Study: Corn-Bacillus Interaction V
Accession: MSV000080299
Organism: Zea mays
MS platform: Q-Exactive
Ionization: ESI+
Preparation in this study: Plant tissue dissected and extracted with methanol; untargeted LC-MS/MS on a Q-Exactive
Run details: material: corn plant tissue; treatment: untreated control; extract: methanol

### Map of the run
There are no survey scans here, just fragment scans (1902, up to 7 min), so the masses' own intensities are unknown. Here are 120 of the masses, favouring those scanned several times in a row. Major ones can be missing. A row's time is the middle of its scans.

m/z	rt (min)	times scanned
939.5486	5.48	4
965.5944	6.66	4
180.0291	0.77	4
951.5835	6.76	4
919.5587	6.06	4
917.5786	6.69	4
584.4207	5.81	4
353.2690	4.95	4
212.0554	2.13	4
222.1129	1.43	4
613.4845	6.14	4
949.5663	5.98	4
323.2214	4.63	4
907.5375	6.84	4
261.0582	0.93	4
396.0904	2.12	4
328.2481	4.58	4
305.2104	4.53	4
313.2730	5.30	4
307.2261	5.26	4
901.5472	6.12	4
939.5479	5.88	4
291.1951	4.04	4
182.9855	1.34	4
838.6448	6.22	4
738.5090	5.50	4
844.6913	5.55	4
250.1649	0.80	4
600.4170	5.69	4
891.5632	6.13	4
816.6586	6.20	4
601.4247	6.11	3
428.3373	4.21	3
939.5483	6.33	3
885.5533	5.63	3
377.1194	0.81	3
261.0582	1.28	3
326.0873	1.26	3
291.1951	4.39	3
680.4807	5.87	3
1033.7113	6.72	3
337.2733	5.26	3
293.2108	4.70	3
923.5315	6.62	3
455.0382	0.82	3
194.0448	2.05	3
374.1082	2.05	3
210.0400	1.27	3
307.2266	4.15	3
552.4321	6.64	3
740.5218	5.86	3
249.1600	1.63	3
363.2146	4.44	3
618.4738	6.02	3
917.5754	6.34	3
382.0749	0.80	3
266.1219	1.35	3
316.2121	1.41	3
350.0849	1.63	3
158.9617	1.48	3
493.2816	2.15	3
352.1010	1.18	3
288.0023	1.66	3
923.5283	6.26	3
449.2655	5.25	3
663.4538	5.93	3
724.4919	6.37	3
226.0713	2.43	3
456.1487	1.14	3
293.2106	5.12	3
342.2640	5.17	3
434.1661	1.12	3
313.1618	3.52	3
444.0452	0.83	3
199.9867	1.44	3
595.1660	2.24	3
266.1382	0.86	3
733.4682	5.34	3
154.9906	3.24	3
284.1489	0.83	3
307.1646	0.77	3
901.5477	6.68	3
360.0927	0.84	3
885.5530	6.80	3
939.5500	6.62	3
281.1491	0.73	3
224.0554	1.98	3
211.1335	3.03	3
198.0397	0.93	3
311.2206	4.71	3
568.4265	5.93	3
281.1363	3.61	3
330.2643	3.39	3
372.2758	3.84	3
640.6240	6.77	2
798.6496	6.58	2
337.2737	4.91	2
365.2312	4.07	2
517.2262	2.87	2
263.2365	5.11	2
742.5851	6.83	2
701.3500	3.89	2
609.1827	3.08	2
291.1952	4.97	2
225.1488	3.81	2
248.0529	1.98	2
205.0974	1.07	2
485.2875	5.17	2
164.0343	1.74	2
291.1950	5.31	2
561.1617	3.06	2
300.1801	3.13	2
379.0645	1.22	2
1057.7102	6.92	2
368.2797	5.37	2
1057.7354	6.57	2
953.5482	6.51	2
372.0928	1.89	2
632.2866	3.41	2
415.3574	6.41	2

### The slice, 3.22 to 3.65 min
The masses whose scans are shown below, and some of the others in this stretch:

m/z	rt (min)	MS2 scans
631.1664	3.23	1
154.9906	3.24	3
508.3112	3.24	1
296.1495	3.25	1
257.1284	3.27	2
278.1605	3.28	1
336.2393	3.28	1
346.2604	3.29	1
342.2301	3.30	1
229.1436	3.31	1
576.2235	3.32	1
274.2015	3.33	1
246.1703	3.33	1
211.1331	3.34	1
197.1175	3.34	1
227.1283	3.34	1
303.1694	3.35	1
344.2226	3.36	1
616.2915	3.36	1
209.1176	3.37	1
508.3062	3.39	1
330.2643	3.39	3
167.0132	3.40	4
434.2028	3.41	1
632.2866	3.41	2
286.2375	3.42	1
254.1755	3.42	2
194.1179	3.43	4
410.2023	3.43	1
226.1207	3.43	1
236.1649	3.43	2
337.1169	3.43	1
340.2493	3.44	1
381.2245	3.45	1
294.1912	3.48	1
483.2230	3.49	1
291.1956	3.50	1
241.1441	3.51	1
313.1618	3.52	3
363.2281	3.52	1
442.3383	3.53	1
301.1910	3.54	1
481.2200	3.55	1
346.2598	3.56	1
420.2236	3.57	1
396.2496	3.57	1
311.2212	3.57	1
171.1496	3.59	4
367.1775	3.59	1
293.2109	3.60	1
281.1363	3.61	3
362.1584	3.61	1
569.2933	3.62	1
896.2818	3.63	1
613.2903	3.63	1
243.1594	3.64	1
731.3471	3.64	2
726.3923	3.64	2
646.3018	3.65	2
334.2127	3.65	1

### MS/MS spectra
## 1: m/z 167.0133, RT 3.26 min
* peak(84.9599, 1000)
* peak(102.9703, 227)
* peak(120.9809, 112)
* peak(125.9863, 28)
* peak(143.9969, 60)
Likely inorganic or metal-containing ion.

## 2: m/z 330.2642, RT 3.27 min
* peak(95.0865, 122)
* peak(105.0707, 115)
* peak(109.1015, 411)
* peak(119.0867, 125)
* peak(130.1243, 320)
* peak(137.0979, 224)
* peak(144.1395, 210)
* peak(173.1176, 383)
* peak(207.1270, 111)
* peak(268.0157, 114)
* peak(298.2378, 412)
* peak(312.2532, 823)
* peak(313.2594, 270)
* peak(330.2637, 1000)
Composition C18H36NO4+; not identified further.
Peaks: 330.2637 C18H36NO4+ (precursor); 312.2532 C18H34NO3+ (loss of H2O); 298.2378 C17H32NO3+ (loss of CH4O); 173.1176 C9H17O3+ (loss of C9H19NO); 109.1015 C8H13+; 105.0707 C8H9+; 95.0865 C7H11+

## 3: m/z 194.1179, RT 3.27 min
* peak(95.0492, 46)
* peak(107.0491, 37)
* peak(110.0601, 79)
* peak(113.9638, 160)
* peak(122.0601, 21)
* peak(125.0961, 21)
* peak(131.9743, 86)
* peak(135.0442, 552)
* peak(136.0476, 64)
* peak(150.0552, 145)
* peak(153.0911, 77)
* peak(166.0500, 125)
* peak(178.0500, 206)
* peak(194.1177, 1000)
Ion C11H16NO2+, likely [M+H]+ of C11H15NO2; structure open.
Peaks: 194.1177 C11H16NO2+ (precursor); 153.0911 C9H13O2+ (loss of C2H3N); 150.0552 C8H8NO2+ (loss of C3H8); 135.0442 C8H7O2+ (loss of C3H9N); 110.0601 C6H8NO+ (loss of C5H8O); 107.0491 C7H7O+ (loss of C4H9NO); 95.0492 C6H7O+ (loss of C5H9NO)

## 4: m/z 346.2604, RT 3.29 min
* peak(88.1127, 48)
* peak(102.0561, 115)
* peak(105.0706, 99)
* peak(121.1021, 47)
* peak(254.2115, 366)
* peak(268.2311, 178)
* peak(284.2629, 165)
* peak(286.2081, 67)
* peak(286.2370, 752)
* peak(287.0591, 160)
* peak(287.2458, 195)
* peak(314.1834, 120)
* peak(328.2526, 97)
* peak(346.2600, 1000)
Tentative composition C18H36NO5+.
Peaks: 346.2600 C18H36NO5+ (precursor); 286.2370 C16H32NO3+ (loss of C2H4O2); 254.2115 C15H28NO2+ (loss of C3H8O3); 105.0706 C8H9+; 88.1127 C5H14N+

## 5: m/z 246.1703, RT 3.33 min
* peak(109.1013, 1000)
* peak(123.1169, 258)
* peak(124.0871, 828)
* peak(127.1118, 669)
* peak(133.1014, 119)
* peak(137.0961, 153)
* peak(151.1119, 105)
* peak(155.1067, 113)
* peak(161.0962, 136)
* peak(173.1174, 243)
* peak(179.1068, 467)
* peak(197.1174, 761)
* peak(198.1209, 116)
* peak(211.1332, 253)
Ion C12H24NO4+, likely [M+NH4]+ of C12H20O4; structure open. Class: Keto acids and derivatives.
Peaks: 211.1332 C12H19O3+ (loss of H2O + NH3); 197.1174 C11H17O3+; 179.1068 C11H15O2+; 173.1174 C9H17O3+ (loss of C3H7NO); 161.0962 C11H13O+; 155.1067 C9H15O2+ (loss of C3H9NO2); 151.1119 C10H15O+; 137.0961 C9H13O+; 133.1014 C10H13+; 127.1118 C8H15O+ (loss of C4H9NO3); 123.1169 C9H15+ (loss of C3H9NO4); 109.1013 C8H13+ (loss of C4H11NO4)

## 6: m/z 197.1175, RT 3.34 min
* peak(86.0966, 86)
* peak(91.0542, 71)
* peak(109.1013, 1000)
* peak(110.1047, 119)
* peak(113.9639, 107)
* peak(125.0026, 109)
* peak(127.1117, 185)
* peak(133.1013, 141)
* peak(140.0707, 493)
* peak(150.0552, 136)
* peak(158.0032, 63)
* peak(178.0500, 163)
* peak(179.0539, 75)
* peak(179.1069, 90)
Composition C11H17O3+; not identified further.
Peaks: 179.1069 C11H15O2+ (loss of H2O); 133.1013 C10H13+ (loss of CH2O2 + H2O); 127.1117 C8H15O+ (loss of C3H2O2); 109.1013 C8H13+ (loss of C3H4O3); 91.0542 C7H7+ (loss of C4H10O3)

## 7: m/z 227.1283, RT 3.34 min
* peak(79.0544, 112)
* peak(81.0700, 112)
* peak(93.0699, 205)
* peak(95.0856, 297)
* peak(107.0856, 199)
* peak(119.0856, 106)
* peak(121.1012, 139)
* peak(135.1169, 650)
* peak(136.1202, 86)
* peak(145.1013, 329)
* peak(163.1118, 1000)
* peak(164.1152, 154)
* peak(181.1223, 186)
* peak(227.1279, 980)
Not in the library, but it fragments like Piliformic-acid (CCCCCC=C(C(=O)O)C(C)C(=O)O) offset by +12.0000 = +C. Likely C12H18O4, observed as [M+H]+. The scaffold is a hypothesis.
Peaks: 227.1279 C12H19O4+ (precursor); 163.1118 C11H15O+ (loss of CH2O2 + H2O); 145.1013 C11H13+; 135.1169 C10H15+ (loss of C2H4O4); 119.0856 C9H11+ (loss of C3H8O4); 107.0856 C8H11+ (loss of C4H8O4); 95.0856 C7H11+ (loss of C5H8O4)

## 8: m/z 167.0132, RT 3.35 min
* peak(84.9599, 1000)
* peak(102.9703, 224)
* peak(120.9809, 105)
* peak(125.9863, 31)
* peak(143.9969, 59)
Likely inorganic or metal-containing ion.

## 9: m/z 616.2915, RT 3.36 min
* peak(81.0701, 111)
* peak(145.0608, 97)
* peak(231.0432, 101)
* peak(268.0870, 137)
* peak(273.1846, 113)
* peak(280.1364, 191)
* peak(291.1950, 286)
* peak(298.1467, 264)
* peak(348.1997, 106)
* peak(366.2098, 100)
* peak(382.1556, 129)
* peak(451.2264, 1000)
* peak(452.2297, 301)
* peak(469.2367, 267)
Tentative composition C28H46N3O10S+. This ion alone may not settle the call.
Peaks: 469.2367 C23H37N2O6S+ (loss of C5H9NO4); 382.1556 C18H26N2O5S+•; 366.2098 C20H32NO3S+; 298.1467 C15H24NO3S+; 291.1950 C18H27O3+; 280.1364 C15H22NO2S+; 273.1846 C18H25O2+; 268.0870 C18H10N3+; 145.0608 C5H9N2O3+; 81.0701 C6H9+

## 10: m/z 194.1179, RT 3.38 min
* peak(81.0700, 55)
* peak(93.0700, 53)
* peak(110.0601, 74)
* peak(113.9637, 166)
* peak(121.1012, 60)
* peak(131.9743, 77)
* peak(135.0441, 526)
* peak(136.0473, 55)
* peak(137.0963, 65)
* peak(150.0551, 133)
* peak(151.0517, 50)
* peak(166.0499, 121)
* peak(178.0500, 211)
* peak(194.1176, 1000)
Ion C11H16NO2+, likely [M+H]+ of C11H15NO2; structure open.
Peaks: 194.1176 C11H16NO2+ (precursor); 150.0551 C8H8NO2+ (loss of C3H8); 137.0963 C9H13O+ (loss of C2H3NO); 135.0441 C8H7O2+ (loss of C3H9N); 110.0601 C6H8NO+ (loss of C5H8O); 93.0700 C7H9+ (loss of C4H7NO2); 81.0700 C6H9+ (loss of C5H7NO2)

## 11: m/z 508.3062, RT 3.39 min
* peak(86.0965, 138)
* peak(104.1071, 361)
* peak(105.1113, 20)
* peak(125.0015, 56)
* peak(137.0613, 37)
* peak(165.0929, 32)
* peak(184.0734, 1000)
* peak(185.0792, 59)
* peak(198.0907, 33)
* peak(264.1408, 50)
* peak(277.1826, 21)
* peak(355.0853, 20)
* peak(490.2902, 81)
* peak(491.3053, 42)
Ion C24H47NO8P+, likely [M+H]+ of C24H46NO8P; structure open. Class: Glycerophospholipids.
Peaks: 490.2902 C24H45NO7P+ (loss of H2O); 184.0734 C5H15NO4P+; 104.1071 C5H14NO+; 86.0965 C5H12N+

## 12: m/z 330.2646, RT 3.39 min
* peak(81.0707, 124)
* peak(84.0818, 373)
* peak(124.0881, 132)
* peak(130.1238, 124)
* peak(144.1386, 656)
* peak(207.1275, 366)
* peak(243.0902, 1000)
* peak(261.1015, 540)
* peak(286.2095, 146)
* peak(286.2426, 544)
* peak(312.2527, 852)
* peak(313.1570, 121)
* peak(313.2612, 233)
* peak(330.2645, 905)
Composition C18H36NO4+; not identified further. This scan alone may not settle the call.

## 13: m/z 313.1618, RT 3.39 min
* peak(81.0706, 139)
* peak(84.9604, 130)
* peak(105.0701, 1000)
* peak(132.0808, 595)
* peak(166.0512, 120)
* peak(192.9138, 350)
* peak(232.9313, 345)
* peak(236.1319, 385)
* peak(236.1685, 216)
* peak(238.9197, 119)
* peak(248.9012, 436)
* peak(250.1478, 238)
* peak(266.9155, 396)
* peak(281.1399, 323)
Small ions: 132.0808 C9H10N+, 105.0701 C8H9+, 81.0706 C6H9+.

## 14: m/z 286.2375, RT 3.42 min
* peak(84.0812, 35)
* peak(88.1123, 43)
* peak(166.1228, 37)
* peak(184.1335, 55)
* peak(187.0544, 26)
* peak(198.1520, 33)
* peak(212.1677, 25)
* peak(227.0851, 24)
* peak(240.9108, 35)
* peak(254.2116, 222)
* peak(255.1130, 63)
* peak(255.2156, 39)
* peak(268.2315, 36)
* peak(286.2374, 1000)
Composition C16H32NO3+; not identified further. May be an in-source fragment.
Peaks: 286.2374 C16H32NO3+ (precursor); 254.2116 C15H28NO2+ (loss of CH4O); 184.1335 C10H18NO2+ (loss of C6H14O); 88.1123 C5H14N+ (loss of C11H18O3); 84.0812 C5H10N+

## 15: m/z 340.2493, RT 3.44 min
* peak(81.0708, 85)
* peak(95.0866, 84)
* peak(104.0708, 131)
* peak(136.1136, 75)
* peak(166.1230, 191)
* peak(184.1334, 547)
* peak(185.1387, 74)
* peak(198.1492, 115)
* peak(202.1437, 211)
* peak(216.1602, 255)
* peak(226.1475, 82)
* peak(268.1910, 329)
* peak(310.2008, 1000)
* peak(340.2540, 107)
Ion C19H34NO4+, likely [M+H]+ of C19H33NO4; structure open.
Peaks: 310.2008 C17H28NO4+ (loss of C2H6); 268.1910 C15H26NO3+ (loss of C4H8O); 216.1602 C11H22NO3+ (loss of C8H12O); 202.1437 C10H20NO3+ (loss of C9H14O); 198.1492 C11H20NO2+ (loss of C8H14O2); 184.1334 C10H18NO2+ (loss of C9H16O2); 166.1230 C10H16NO+ (loss of C9H18O3); 104.0708 C4H10NO2+; 81.0708 C6H9+

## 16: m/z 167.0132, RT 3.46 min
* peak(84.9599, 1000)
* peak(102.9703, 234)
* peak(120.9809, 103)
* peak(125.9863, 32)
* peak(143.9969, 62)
Likely inorganic or metal-containing ion.

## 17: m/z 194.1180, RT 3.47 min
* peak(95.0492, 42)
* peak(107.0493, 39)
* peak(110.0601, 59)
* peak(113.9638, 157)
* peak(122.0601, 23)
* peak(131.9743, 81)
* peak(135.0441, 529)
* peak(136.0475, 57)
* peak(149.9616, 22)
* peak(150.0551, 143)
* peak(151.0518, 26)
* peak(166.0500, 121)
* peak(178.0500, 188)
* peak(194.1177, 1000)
Ion C11H16NO2+, likely [M+H]+ of C11H15NO2; structure open.
Peaks: 194.1177 C11H16NO2+ (precursor); 150.0551 C8H8NO2+ (loss of C3H8); 135.0441 C8H7O2+ (loss of C3H9N); 122.0601 C7H8NO+ (loss of C4H8O); 110.0601 C6H8NO+ (loss of C5H8O); 107.0493 C7H7O+ (loss of C4H9NO); 95.0492 C6H7O+ (loss of C5H9NO)

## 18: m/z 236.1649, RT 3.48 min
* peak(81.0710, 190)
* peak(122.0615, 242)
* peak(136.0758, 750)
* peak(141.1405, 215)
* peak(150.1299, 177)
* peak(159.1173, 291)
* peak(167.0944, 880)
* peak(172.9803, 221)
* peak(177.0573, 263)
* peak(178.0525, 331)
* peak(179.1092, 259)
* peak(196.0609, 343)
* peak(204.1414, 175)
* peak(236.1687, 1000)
Small ions: 159.1173 C12H15+.

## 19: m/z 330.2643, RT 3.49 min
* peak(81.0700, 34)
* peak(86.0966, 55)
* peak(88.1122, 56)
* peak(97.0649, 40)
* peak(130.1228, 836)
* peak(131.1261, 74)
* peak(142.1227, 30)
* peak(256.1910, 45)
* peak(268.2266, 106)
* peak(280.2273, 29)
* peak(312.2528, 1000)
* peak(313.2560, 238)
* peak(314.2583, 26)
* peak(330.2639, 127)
Composition C18H36NO4+; not identified further.
Peaks: 330.2639 C18H36NO4+ (precursor); 312.2528 C18H34NO3+ (loss of H2O); 268.2266 C16H30NO2+ (loss of C2H6O2); 256.1910 C14H26NO3+ (loss of C4H10O); 130.1228 C7H16NO+; 88.1122 C5H14N+; 86.0966 C5H12N+

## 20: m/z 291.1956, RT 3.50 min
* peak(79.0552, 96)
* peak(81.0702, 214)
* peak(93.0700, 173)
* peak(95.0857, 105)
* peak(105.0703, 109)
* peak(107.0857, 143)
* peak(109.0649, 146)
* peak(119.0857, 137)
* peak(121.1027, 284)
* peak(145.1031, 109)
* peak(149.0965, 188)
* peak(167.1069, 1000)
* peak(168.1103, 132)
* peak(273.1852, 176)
Composition C18H27O3+; not identified further.
Peaks: 273.1852 C18H25O2+ (loss of H2O); 167.1069 C10H15O2+ (loss of C8H12O); 149.0965 C10H13O+ (loss of C8H14O2); 119.0857 C9H11+ (loss of C9H16O3); 109.0649 C7H9O+ (loss of C11H18O2); 107.0857 C8H11+ (loss of C10H16O3); 105.0703 C8H9+ (loss of C10H18O3); 95.0857 C7H11+ (loss of C11H16O3); 93.0700 C7H9+ (loss of C11H18O3); 81.0702 C6H9+; 79.0552 C6H7+

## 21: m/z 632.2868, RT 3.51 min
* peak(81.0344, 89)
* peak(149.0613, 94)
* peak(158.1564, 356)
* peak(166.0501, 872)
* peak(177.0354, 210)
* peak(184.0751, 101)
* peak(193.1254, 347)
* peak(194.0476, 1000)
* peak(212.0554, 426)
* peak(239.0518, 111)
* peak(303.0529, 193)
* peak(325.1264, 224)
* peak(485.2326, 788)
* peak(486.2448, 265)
Tentative composition C28H46N3O11S+. This scan alone may not settle the call.
Peaks: 485.2326 C23H37N2O7S+ (loss of C5H9NO4); 303.0529 C12H15O7S+; 212.0554 C9H10NO5+; 194.0476 C6H12NO4S+; 193.1254 C9H21O2S+; 177.0354 C8H7N3S+•; 166.0501 C8H8NO3+; 81.0344 C5H5O+

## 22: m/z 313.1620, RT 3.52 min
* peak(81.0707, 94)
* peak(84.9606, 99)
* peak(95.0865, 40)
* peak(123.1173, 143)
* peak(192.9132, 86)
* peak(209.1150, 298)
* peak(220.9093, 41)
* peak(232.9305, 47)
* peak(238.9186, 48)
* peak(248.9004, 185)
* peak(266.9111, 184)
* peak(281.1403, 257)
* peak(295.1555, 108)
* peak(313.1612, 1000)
Ion C14H26NaO6+, likely [M+Na]+ of C14H26O6; structure open.

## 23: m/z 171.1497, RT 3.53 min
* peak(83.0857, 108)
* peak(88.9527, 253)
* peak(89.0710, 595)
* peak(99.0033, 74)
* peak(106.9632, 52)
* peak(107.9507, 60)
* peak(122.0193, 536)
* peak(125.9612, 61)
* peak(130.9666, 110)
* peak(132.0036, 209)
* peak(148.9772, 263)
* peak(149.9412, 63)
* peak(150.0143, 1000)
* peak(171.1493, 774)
Tentative composition C9H19N2O+. This spectrum alone may not be enough to confirm it. Much of the strong signal is not assigned to this ion.

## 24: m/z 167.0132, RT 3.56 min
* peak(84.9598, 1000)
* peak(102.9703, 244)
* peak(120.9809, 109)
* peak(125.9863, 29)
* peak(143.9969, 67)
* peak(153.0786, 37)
Likely inorganic or metal-containing ion.

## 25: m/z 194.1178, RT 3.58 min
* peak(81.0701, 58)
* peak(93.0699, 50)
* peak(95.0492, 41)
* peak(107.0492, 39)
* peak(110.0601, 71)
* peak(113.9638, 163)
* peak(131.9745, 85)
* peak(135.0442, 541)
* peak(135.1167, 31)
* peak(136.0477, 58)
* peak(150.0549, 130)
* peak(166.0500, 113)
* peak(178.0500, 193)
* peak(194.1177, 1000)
Ion C11H16NO2+, likely [M+H]+ of C11H15NO2; structure open.
Peaks: 194.1177 C11H16NO2+ (precursor); 150.0549 C8H8NO2+ (loss of C3H8); 135.1167 C10H15+ (loss of CHNO2); 135.0442 C8H7O2+ (loss of C3H9N); 110.0601 C6H8NO+ (loss of C5H8O); 107.0492 C7H7O+ (loss of C4H9NO); 95.0492 C6H7O+ (loss of C5H9NO); 93.0699 C7H9+ (loss of C4H7NO2); 81.0701 C6H9+ (loss of C5H7NO2)

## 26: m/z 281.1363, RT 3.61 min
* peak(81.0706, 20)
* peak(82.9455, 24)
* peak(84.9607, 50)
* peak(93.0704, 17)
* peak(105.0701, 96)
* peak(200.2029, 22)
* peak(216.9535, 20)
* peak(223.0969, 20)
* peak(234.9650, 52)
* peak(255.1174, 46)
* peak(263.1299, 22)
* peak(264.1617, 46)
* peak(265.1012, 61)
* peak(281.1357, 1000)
Tentative composition C13H22NaO5+. This scan alone may not settle the call.

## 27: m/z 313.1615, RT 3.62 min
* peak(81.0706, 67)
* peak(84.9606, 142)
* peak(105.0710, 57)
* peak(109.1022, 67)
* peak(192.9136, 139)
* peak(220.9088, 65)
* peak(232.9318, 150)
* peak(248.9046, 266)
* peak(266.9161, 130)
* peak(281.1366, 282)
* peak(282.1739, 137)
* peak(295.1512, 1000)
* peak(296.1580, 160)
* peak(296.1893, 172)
Losses from the precursor: H2O to 295.1512, CH4O to 281.1366. Small ions: 81.0706 C6H9+. Tentative formulas, best first: C20H25OS+ 0.19; C11H25N2O8+ 0.19.

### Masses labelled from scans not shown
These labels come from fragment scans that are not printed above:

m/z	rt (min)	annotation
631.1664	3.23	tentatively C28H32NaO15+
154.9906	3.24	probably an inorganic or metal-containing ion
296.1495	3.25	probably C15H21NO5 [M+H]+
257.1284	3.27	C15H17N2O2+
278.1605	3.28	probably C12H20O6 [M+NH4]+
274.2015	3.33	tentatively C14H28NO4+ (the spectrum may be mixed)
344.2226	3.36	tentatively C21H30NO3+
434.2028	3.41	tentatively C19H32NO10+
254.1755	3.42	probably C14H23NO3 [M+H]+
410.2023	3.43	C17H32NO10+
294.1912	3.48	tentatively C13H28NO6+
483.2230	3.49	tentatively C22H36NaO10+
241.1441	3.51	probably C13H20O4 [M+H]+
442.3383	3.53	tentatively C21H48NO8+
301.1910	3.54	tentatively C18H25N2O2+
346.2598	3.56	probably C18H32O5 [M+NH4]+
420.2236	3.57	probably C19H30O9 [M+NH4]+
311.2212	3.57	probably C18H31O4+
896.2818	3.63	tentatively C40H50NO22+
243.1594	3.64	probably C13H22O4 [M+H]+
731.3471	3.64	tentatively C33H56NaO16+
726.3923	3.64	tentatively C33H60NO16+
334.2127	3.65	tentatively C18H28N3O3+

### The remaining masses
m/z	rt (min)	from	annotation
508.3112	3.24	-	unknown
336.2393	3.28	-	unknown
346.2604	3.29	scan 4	tentatively C18H36NO5+
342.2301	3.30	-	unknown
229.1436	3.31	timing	probably [M+H]+ of the molecule that gives 246.1703 (C12H20O4)
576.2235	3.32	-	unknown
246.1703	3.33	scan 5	probably C12H20O4 [M+NH4]+
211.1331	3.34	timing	probably [M+H-H2O]+ of the molecule that gives 246.1703 (C12H20O4)
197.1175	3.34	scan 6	C11H17O3+
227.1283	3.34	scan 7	probably C12H18O4 [M+H]+
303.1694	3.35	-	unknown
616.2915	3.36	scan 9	tentatively C28H46N3O10S+
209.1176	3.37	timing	probably [M+H-H2O]+ of the molecule that gives 227.1283 (C12H18O4)
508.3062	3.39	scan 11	probably C24H46NO8P [M+H]+
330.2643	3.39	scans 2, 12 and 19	C18H36NO4+
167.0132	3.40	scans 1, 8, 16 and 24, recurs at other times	probably an inorganic or metal-containing ion (perhaps background, or a peak's tail)
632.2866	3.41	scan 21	tentatively C28H46N3O11S+
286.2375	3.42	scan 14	probably C16H32NO3+
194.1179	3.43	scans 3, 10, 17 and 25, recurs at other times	probably C11H15NO2 [M+H]+ (perhaps background, or a peak's tail)
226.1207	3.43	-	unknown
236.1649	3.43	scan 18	unknown
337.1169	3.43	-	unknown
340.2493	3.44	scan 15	probably C19H33NO4 [M+H]+
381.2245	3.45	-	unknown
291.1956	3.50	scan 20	C18H27O3+
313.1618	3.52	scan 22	probably C14H26O6 [M+Na]+
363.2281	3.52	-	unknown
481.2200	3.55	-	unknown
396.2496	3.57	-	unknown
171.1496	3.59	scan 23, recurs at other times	tentatively C9H19N2O+ (the spectrum may be mixed) (perhaps background, or a peak's tail)
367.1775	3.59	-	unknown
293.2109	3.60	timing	probably [M+H-2H2O]+ of the molecule that gives 346.2598 (C18H32O5)
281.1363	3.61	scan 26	tentatively C13H22NaO5+
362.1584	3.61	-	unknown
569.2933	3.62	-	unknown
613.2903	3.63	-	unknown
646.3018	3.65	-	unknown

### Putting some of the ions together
- At 3.33 min, 3 masses probably come from one molecule, C12H20O4: 246.1703 [M+NH4]+, 229.1436 [M+H]+ and 211.1331 [M+H-H2O]+.
- At 3.34 min, 2 masses probably come from one molecule, C12H18O4: 227.1283 [M+H]+ and 209.1176 [M+H-H2O]+.
- At 3.56 min, 2 masses probably come from one molecule, C18H32O5: 346.2598 [M+NH4]+ and 293.2109 [M+H-2H2O]+.